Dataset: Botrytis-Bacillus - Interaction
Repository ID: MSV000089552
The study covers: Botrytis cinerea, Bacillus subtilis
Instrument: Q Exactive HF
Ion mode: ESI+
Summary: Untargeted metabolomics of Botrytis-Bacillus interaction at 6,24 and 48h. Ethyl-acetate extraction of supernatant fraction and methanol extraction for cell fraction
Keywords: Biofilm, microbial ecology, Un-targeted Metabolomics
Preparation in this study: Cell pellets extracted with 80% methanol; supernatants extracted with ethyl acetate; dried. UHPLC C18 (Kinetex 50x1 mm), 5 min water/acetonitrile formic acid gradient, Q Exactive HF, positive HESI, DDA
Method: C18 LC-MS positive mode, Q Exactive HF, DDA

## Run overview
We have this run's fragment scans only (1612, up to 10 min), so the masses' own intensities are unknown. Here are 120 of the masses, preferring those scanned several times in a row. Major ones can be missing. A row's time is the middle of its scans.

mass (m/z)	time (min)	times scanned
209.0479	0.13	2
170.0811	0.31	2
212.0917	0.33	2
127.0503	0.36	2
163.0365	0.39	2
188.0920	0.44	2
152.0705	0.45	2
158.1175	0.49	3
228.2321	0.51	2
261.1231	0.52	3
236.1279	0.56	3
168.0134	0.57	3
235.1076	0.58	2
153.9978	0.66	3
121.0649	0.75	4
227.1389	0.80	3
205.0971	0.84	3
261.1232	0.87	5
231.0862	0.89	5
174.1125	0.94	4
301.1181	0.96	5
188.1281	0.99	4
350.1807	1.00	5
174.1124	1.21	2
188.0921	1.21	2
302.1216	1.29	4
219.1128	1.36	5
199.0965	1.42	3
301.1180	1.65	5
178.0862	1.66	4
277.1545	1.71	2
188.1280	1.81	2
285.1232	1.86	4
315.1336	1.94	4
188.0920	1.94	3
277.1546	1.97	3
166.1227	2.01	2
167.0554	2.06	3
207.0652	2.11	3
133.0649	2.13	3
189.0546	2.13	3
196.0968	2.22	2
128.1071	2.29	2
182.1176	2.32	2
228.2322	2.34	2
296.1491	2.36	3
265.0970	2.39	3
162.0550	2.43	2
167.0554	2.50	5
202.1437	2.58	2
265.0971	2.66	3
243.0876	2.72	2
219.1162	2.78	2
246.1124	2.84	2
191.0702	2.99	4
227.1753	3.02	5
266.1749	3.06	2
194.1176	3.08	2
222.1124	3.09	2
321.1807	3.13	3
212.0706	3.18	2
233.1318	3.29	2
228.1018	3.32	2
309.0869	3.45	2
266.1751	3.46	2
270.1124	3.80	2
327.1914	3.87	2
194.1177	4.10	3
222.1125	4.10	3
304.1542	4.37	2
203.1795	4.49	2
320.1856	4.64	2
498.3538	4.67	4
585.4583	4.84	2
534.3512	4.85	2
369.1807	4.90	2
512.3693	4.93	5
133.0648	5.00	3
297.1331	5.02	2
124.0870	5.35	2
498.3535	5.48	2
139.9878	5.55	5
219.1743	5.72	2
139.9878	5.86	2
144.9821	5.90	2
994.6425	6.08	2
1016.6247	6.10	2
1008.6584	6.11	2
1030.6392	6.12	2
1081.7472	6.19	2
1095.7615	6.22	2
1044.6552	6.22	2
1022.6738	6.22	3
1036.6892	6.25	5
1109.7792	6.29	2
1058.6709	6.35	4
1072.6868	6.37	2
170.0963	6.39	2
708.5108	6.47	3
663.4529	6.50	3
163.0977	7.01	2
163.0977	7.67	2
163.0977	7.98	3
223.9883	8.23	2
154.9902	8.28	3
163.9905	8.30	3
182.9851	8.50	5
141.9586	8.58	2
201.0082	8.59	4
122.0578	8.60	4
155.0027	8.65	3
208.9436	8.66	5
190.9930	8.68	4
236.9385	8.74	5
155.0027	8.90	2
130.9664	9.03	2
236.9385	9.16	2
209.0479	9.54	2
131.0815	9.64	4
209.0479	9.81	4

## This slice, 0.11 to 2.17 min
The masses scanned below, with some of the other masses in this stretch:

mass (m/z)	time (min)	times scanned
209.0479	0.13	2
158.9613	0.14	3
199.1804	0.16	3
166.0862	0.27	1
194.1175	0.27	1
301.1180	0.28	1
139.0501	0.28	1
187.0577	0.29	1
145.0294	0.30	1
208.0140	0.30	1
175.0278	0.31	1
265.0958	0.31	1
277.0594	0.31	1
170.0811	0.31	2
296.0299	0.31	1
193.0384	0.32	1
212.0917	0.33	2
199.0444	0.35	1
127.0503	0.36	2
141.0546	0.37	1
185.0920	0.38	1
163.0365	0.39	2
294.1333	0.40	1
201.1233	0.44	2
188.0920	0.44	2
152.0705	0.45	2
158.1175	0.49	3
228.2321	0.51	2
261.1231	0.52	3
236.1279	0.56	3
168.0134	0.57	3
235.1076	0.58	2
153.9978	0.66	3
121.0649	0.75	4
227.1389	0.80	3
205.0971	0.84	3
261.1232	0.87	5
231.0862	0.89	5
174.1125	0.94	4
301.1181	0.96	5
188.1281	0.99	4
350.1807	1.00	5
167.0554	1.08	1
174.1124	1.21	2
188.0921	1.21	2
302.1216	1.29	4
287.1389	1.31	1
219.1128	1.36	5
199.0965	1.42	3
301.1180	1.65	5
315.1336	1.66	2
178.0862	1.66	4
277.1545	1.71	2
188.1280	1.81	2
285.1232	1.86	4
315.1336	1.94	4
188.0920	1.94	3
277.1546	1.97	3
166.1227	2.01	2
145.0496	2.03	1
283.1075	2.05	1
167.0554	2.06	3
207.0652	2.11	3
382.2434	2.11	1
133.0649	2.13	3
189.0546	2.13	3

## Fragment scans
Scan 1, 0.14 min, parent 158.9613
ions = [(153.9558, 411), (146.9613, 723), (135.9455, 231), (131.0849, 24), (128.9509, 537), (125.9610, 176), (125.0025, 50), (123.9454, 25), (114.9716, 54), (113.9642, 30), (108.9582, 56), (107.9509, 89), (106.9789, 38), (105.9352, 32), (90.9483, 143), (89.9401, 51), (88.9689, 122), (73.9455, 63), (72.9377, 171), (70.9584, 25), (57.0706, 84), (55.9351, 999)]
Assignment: Reads as salt cluster ion.

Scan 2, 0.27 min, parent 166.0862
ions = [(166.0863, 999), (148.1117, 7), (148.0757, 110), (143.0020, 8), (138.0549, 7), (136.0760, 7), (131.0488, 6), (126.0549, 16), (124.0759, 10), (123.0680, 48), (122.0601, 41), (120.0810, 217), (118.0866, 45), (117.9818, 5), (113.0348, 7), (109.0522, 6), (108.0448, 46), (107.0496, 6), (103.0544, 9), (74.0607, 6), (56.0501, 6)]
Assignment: [M+H]+ of C9H11NO2, probably Phenylalanine, NC(Cc1ccccc1)C(=O)O.
Candidates for C9H11NO2 [M+H]+, with the chance of each: Phenylalanine, NC(Cc1ccccc1)C(=O)O, p=71%; not listed, p=29%
Peak assignments: 103.0544 C8H7+ (CH5NO2 lost); 108.0448 C6H6NO+ (C3H6O lost); 120.0810 C8H10N+ phenylalanine immonium; 122.0601 C7H8NO+ (C2H4O lost); 123.0680 C7H9NO+•; 124.0759 C7H10NO+ (C2H2O lost); 126.0549 C6H8NO2+ (C3H4 lost); 148.0757 C9H10NO+ (H2O lost); 166.0863 C9H12NO2+ precursor

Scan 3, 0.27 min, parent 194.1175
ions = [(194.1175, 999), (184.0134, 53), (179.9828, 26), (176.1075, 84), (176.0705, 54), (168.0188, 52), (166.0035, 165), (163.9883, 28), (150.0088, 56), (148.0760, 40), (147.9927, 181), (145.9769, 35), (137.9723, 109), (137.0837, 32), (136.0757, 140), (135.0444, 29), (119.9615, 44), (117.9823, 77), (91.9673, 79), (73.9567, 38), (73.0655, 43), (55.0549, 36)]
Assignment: Best ion formula, uncertain: C11H16NO2+.

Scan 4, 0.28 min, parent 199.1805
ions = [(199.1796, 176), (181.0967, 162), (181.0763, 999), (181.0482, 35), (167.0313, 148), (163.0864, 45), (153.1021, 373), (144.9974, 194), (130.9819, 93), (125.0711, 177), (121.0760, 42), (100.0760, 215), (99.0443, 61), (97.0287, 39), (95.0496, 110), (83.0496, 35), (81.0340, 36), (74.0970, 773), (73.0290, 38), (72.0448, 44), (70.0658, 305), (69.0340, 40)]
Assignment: Ion formula C11H23N2O+; adduct and structure open. This scan alone may not settle the call.

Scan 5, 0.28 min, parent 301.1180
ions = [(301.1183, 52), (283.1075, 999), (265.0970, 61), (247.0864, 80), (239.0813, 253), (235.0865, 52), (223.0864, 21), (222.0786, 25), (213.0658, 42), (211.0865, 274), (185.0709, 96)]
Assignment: Tentatively 3,4,5-trihydroxy-1-(9H-pyrido[3,4-b]indol-1-yl)pentan-1-one, O=C(CC(O)C(O)CO)c1nccc2c1[nH]c1ccccc12 (C16H16N2O4, [M+H]+). Likely class: Harmala alkaloids.
Candidates for C16H16N2O4 [M+H]+, with the chance of each: 3,4,5-trihydroxy-1-(9H-pyrido[3,4-b]indol-1-yl)pentan-1-one, O=C(CC(O)C(O)CO)c1nccc2c1[nH]c1ccccc12, p=64%; 3,4,5-trihydroxy-2-(9H-pyrido[3,4-b]indol-1-yl)pentanal, O=CC(c1nccc2c1[nH]c1ccccc12)C(O)C(O)CO, p=3%; not listed, p=33%
Peak assignments: 185.0709 C11H9N2O+ (C5H8O3 lost); 211.0865 C13H11N2O+ (C3H6O3 lost); 213.0658 C12H9N2O2+ (C4H8O2 lost); 235.0865 C15H11N2O+; 239.0813 C14H11N2O2+ (C2H6O2 lost); 247.0864 C16H11N2O+ (3 H2O lost); 265.0970 C16H13N2O2+ (2 H2O lost); 283.1075 C16H15N2O3+ (H2O lost); 301.1183 C16H17N2O4+ precursor

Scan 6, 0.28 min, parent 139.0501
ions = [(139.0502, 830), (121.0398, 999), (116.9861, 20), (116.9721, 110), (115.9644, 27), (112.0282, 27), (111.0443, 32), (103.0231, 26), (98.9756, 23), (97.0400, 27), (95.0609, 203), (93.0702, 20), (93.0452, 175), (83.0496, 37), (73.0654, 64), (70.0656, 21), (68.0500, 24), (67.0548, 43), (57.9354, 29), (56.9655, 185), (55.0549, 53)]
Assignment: Tentatively Urocanic acid, O=C(O)C=Cc1cnc[nH]1 (C6H6N2O2, [M+H]+).
Candidates for C6H6N2O2 [M+H]+, with the chance of each: Urocanic acid, O=C(O)C=Cc1cnc[nH]1, p=59%; not listed, p=41%
Peak assignments: 55.0549 C4H7+ (C2N2O2 lost); 67.0548 C5H7+ (CN2O2 lost); 93.0452 C5H5N2+ (CH2O2 lost); 95.0609 C5H7N2+ (CO2 lost); 121.0398 C6H5N2O+ (H2O lost); 139.0502 C6H7N2O2+ precursor

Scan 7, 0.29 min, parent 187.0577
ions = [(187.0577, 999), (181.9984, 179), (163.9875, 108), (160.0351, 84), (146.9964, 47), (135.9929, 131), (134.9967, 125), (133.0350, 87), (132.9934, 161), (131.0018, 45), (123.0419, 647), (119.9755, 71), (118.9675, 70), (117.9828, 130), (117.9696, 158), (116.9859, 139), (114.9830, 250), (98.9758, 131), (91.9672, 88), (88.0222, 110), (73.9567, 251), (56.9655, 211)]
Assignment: Ion formula C6H12NaO5+; adduct and structure open. Another ion of the same compound would help confirm this. Much of the strong signal is not assigned to this ion.

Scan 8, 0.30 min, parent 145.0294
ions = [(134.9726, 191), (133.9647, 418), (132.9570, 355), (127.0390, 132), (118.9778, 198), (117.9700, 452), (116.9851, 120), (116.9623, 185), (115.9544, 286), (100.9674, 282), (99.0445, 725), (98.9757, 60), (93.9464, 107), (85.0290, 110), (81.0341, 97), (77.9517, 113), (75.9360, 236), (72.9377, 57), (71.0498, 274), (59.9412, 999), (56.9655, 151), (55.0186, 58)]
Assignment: Ion formula C4H10NaO2S+; adduct and structure open. Another ion of the same compound would help confirm this. Much of the strong signal is not assigned to this ion.

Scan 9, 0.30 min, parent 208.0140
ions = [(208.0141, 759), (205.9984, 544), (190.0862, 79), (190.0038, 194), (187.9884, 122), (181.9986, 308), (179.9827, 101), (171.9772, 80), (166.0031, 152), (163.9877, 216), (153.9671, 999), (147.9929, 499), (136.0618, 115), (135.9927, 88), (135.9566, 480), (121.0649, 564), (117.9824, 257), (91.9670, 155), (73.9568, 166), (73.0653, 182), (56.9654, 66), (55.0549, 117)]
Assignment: Losses from the precursor: H2O to 190.0038, C2H4 to 179.9827, C2H2O to 166.0031, C2H4O2 to 147.9929.

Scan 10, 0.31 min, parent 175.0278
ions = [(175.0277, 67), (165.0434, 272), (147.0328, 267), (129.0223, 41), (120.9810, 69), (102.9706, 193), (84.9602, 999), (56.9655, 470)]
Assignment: Reads as calcium adduct ion (CaC5H11O4+).

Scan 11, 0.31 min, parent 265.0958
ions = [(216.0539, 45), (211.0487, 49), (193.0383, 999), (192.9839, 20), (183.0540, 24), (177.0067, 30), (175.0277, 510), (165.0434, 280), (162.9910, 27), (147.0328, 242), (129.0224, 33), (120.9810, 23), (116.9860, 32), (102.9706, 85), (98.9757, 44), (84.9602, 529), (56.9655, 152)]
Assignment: Reads as calcium adduct ion (CaC9H21O6+).

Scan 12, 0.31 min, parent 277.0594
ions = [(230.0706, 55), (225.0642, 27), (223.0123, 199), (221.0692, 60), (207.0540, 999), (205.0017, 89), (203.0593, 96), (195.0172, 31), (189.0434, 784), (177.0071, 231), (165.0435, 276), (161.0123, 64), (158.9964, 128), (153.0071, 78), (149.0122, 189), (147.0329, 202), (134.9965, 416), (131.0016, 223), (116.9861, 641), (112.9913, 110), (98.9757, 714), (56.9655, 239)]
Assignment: Reads as calcium adduct ion (CaC9H17O7+).

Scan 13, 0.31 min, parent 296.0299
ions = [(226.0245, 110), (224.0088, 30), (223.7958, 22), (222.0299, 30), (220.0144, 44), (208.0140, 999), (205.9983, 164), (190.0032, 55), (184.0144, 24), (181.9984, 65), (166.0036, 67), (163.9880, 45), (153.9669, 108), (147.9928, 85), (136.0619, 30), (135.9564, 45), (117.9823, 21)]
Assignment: Formula candidates: C5H16NO9P2+ 0.21; C7H16KNO7P+ 0.19.

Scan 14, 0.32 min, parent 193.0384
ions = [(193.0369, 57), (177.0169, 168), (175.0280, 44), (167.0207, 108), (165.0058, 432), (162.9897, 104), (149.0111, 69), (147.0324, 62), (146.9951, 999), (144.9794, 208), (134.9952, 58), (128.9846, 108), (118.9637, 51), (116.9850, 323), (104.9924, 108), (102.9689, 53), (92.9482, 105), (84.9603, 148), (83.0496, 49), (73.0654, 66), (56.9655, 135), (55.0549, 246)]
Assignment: Reads as calcium adduct ion (CaC6H12NO2Na+).

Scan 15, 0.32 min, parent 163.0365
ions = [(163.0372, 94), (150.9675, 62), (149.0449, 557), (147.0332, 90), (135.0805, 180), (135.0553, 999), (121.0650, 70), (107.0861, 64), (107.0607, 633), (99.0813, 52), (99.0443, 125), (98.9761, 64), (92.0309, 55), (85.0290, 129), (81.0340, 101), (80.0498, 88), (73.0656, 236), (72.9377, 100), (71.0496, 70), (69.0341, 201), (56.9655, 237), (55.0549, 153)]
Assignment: Ion formula C7H8NaO3+; adduct and structure open. Another ion of the same compound would help confirm this. Much of the strong signal is not assigned to this ion.

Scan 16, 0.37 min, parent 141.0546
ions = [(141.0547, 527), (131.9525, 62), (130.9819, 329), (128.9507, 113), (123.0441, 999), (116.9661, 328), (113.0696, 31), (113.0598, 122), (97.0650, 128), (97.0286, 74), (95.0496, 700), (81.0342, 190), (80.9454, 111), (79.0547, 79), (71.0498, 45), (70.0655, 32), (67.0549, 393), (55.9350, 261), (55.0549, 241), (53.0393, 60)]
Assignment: Ion C7H9O3+, likely [M+H]+ of C7H8O3; structure open.
Candidates for C7H8O3 [M+H]+, with the chance of each: 1-acetyl-3-oxabicyclo[3.1.0]hexan-2-one, CC(=O)C12CC1COC2=O, p=8%; 4-(2-oxopropyl)-2H-furan-5-one, CC(=O)CC1=CCOC1=O, p=5%; 2-(2-oxopropyl)-2H-furan-5-one, CC(=O)CC1C=CC(=O)O1, p=5%; not listed, p=82%
Peak assignments: 53.0393 C4H5+ (C3H4O3 lost); 55.0549 C4H7+ (C3H2O3 lost); 67.0549 C5H7+ (C2H2O3 lost); 71.0498 C4H7O+ (C3H2O2 lost); 79.0547 C6H7+ (CH2O3 lost); 81.0342 C5H5O+ (C2H4O2 lost); 95.0496 C6H7O+ (CH2O2 lost); 97.0286 C5H5O2+ (C2H4O lost); 97.0650 C6H9O+ (CO2 lost); 113.0598 C6H9O2+ (CO lost); 123.0441 C7H7O2+ (H2O lost); 141.0547 C7H9O3+ precursor

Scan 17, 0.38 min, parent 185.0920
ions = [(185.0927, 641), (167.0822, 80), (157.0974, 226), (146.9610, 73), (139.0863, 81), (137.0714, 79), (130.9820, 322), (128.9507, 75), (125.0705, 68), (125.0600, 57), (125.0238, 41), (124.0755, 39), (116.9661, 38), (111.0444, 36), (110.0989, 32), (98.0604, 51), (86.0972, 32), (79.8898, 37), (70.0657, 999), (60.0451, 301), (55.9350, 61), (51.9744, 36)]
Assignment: Ion formula C8H13N2O3+; adduct and structure open. Likely class: Carboxylic acids and derivatives.
Candidates for C8H12N2O3 [M+H]+, with the chance of each: O=C1NC(CO)C(=O)N2CCCC12, p=47%; not listed, p=53%
Peak assignments: 60.0451 C2H6NO+ (C6H7NO2 lost); 70.0657 C4H8N+ (C4H5NO3 lost); 98.0604 C5H8NO+ (C3H5NO2 lost); 125.0238 C6H5O3+ (C2H8N2 lost); 125.0600 C7H9O2+ (CH4N2O lost); 125.0705 C6H9N2O+ (C2H4O2 lost); 137.0714 C7H9N2O+ (CH4O2 lost); 139.0863 C7H11N2O+ (CH2O2 lost); 157.0974 C7H13N2O2+ (CO lost); 167.0822 C8H11N2O2+ (H2O lost); 185.0927 C8H13N2O3+ precursor

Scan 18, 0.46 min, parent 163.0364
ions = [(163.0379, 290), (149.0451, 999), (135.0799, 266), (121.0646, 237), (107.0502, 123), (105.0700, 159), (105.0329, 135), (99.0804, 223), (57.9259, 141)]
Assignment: Appears at about the same time as scan 16, and the two masses fit one molecule, C7H8O3, as [M+H]+ there and [M+Na]+ here. Going by this scan only: Reads as siloxane background ion.

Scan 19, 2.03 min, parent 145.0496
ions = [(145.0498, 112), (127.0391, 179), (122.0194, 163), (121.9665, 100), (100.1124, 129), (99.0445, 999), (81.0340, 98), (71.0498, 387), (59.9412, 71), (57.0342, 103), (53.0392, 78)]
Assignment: Ion formula C6H9O4+; adduct and structure open. May be an in-source fragment.
Peak assignments: 53.0392 C4H5+ (C2H4O4 lost); 57.0342 C3H5O+ (C3H4O3 lost); 71.0498 C4H7O+ (C2H2O3 lost); 81.0340 C5H5O+ (CH2O2 + H2O lost); 99.0445 C5H7O2+ (CH2O2 lost); 127.0391 C6H7O3+ (H2O lost); 145.0498 C6H9O4+ precursor

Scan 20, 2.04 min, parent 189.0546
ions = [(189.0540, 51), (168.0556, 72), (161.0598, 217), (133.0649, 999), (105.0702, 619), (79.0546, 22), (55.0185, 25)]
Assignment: Ion formula C11H9O3+; adduct and structure open.
Peak assignments: 105.0702 C8H9+ (C3O3 lost); 133.0649 C9H9O+ (C2O2 lost); 161.0598 C10H9O2+ (CO lost); 189.0540 C11H9O3+ precursor

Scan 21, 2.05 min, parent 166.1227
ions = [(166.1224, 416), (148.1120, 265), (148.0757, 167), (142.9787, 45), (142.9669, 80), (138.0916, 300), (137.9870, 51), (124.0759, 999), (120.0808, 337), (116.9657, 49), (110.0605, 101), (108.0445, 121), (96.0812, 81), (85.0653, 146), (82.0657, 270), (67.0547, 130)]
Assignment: Ion formula C10H16NO+; adduct and structure open.
Peak assignments: 67.0547 C5H7+ (C5H9NO lost); 82.0657 C5H8N+ (C5H8O lost); 85.0653 C5H9O+ (C5H7N lost); 96.0812 C6H10N+ (C4H6O lost); 108.0445 C6H6NO+ (C4H10 lost); 110.0605 C6H8NO+ (C4H8 lost); 120.0808 C8H10N+ (C2H6O lost); 124.0759 C7H10NO+ (C3H6 lost); 138.0916 C8H12NO+ (C2H4 lost); 148.1120 C10H14N+ (H2O lost); 166.1224 C10H16NO+ precursor

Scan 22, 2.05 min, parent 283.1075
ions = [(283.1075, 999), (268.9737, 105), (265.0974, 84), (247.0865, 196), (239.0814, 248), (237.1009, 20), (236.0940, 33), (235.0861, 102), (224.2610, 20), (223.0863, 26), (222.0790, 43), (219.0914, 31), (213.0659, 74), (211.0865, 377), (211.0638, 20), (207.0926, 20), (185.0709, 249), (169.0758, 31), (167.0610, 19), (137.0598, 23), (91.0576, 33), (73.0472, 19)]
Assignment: Ion formula C16H15N2O3+; adduct and structure open.
Peak assignments: 137.0598 C8H9O2+ (C8H6N2O lost); 167.0610 C11H7N2+ (C5H8O3 lost); 169.0758 C11H9N2+ (C5H6O3 lost); 185.0709 C11H9N2O+ (C5H6O2 lost); 207.0926 C14H11N2+ (C2H4O3 lost); 211.0865 C13H11N2O+ (C3H4O2 lost); 213.0659 C12H9N2O2+ (C4H6O lost); 219.0914 C15H11N2+ (CH2O2 + H2O lost); 222.0790 C14H10N2O+•; 223.0863 C14H11N2O+ (C2H4O2 lost); 235.0861 C15H11N2O+ (CH4O2 lost); 239.0814 C14H11N2O2+ (C2H4O lost); 247.0865 C16H11N2O+ (2 H2O lost); 265.0974 C16H13N2O2+ (H2O lost); 283.1075 C16H15N2O3+ precursor

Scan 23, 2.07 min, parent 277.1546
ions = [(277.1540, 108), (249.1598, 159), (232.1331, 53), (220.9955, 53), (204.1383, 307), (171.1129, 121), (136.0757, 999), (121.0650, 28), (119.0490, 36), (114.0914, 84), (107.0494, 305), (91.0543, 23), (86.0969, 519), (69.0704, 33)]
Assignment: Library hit: Cyclo(Tyr-Leu); C15H20N2O3; [M+H]+; CC(C)CC1NC(=O)C(Cc2ccc(O)cc2)NC1=O. No standard was run, so an isomer is possible.
Peak assignments: 69.0704 C5H9+; 86.0969 C5H12N+ (C10H9NO3 lost); 91.0543 C7H7+ (C8H14N2O3 lost); 107.0494 C7H7O+ (C8H14N2O2 lost); 114.0914 C6H12NO+ (C9H9NO2 lost); 119.0490 C8H7O+ (C7H14N2O2 lost); 121.0650 C8H9O+ (C7H12N2O2 lost); 136.0757 C8H10NO+ (C7H11NO2 lost); 171.1129 C8H15N2O2+ (C7H6O lost); 204.1383 C13H18NO+ (C2H3NO2 lost); 232.1331 C14H18NO2+ (CH3NO lost); 249.1598 C14H21N2O2+ (CO lost); 277.1540 C15H21N2O3+ precursor

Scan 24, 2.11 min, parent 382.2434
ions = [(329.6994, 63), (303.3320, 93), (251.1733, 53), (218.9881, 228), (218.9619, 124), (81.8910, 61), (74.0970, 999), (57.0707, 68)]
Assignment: Small ions: 74.0970 C4H12N+. Formula candidates: C17H36NO8+ 0.18.

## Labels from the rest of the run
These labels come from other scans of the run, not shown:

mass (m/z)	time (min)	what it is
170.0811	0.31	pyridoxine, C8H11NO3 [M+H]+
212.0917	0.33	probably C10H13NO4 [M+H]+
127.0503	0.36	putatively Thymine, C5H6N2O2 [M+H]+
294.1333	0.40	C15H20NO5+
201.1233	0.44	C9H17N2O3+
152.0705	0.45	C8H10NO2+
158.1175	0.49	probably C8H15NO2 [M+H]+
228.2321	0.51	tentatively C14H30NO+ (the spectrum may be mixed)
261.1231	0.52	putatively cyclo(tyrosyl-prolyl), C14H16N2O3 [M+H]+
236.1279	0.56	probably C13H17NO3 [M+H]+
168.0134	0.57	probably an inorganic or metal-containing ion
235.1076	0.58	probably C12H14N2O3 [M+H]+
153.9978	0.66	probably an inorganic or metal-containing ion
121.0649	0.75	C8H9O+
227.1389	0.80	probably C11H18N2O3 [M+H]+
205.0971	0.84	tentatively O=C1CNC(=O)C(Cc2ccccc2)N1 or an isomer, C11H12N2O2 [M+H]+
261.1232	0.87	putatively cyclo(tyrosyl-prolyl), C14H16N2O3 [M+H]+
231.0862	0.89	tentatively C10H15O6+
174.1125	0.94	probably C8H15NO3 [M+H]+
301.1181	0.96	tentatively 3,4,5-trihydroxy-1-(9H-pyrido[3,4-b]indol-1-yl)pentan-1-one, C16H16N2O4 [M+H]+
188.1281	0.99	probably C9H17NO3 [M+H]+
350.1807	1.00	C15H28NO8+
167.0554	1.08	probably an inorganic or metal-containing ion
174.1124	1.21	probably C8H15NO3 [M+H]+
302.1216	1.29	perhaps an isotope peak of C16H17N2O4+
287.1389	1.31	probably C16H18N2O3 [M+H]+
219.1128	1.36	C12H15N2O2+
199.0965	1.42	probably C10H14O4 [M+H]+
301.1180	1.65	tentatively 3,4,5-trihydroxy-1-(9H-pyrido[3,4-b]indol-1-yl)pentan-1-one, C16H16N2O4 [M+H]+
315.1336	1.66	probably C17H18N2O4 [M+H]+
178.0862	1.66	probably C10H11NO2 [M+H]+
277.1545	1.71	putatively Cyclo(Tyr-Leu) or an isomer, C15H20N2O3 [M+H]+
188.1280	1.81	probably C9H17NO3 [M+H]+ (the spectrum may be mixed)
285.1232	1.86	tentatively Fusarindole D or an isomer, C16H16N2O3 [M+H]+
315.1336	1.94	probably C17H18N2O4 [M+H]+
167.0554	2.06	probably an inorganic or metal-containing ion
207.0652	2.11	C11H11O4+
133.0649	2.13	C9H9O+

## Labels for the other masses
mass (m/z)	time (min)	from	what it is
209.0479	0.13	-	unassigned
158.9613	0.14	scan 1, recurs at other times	probably a salt cluster ion (perhaps background, or a peak's tail)
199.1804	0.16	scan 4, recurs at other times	probably C11H23N2O+ (perhaps background, or a peak's tail)
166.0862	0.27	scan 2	likely Phenylalanine, C9H11NO2 [M+H]+
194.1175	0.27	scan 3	tentatively C11H16NO2+
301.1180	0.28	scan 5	tentatively 3,4,5-trihydroxy-1-(9H-pyrido[3,4-b]indol-1-yl)pentan-1-one, C16H16N2O4 [M+H]+
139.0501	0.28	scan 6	tentatively Urocanic acid, C6H6N2O2 [M+H]+
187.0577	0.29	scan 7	probably C6H12NaO5+ (the spectrum may be mixed)
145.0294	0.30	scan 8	probably C4H10NaO2S+ (the spectrum may be mixed)
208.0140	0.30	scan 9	unassigned
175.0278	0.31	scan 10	probably a calcium adduct ion
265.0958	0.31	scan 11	probably a calcium adduct ion
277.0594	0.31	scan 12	probably a calcium adduct ion
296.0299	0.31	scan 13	unassigned
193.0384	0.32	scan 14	probably a calcium adduct ion
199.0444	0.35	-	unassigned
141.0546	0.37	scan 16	probably C7H8O3 [M+H]+
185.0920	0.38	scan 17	C8H13N2O3+
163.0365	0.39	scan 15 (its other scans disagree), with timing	probably [M+Na]+ of the molecule that gives 141.0546 (C7H8O3)
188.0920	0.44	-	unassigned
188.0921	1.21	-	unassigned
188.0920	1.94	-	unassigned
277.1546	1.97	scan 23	putatively Cyclo(Tyr-Leu) or an isomer, C15H20N2O3 [M+H]+
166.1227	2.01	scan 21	C10H16NO+
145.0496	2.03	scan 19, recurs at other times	C6H9O4+ (perhaps background, or a peak's tail)
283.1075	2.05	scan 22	C16H15N2O3+
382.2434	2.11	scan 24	unassigned
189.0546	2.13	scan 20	C11H9O3+

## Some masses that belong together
- At 0.37 min, 2 masses probably come from one molecule, C7H8O3: 141.0546 [M+H]+ and 163.0365 [M+Na]+.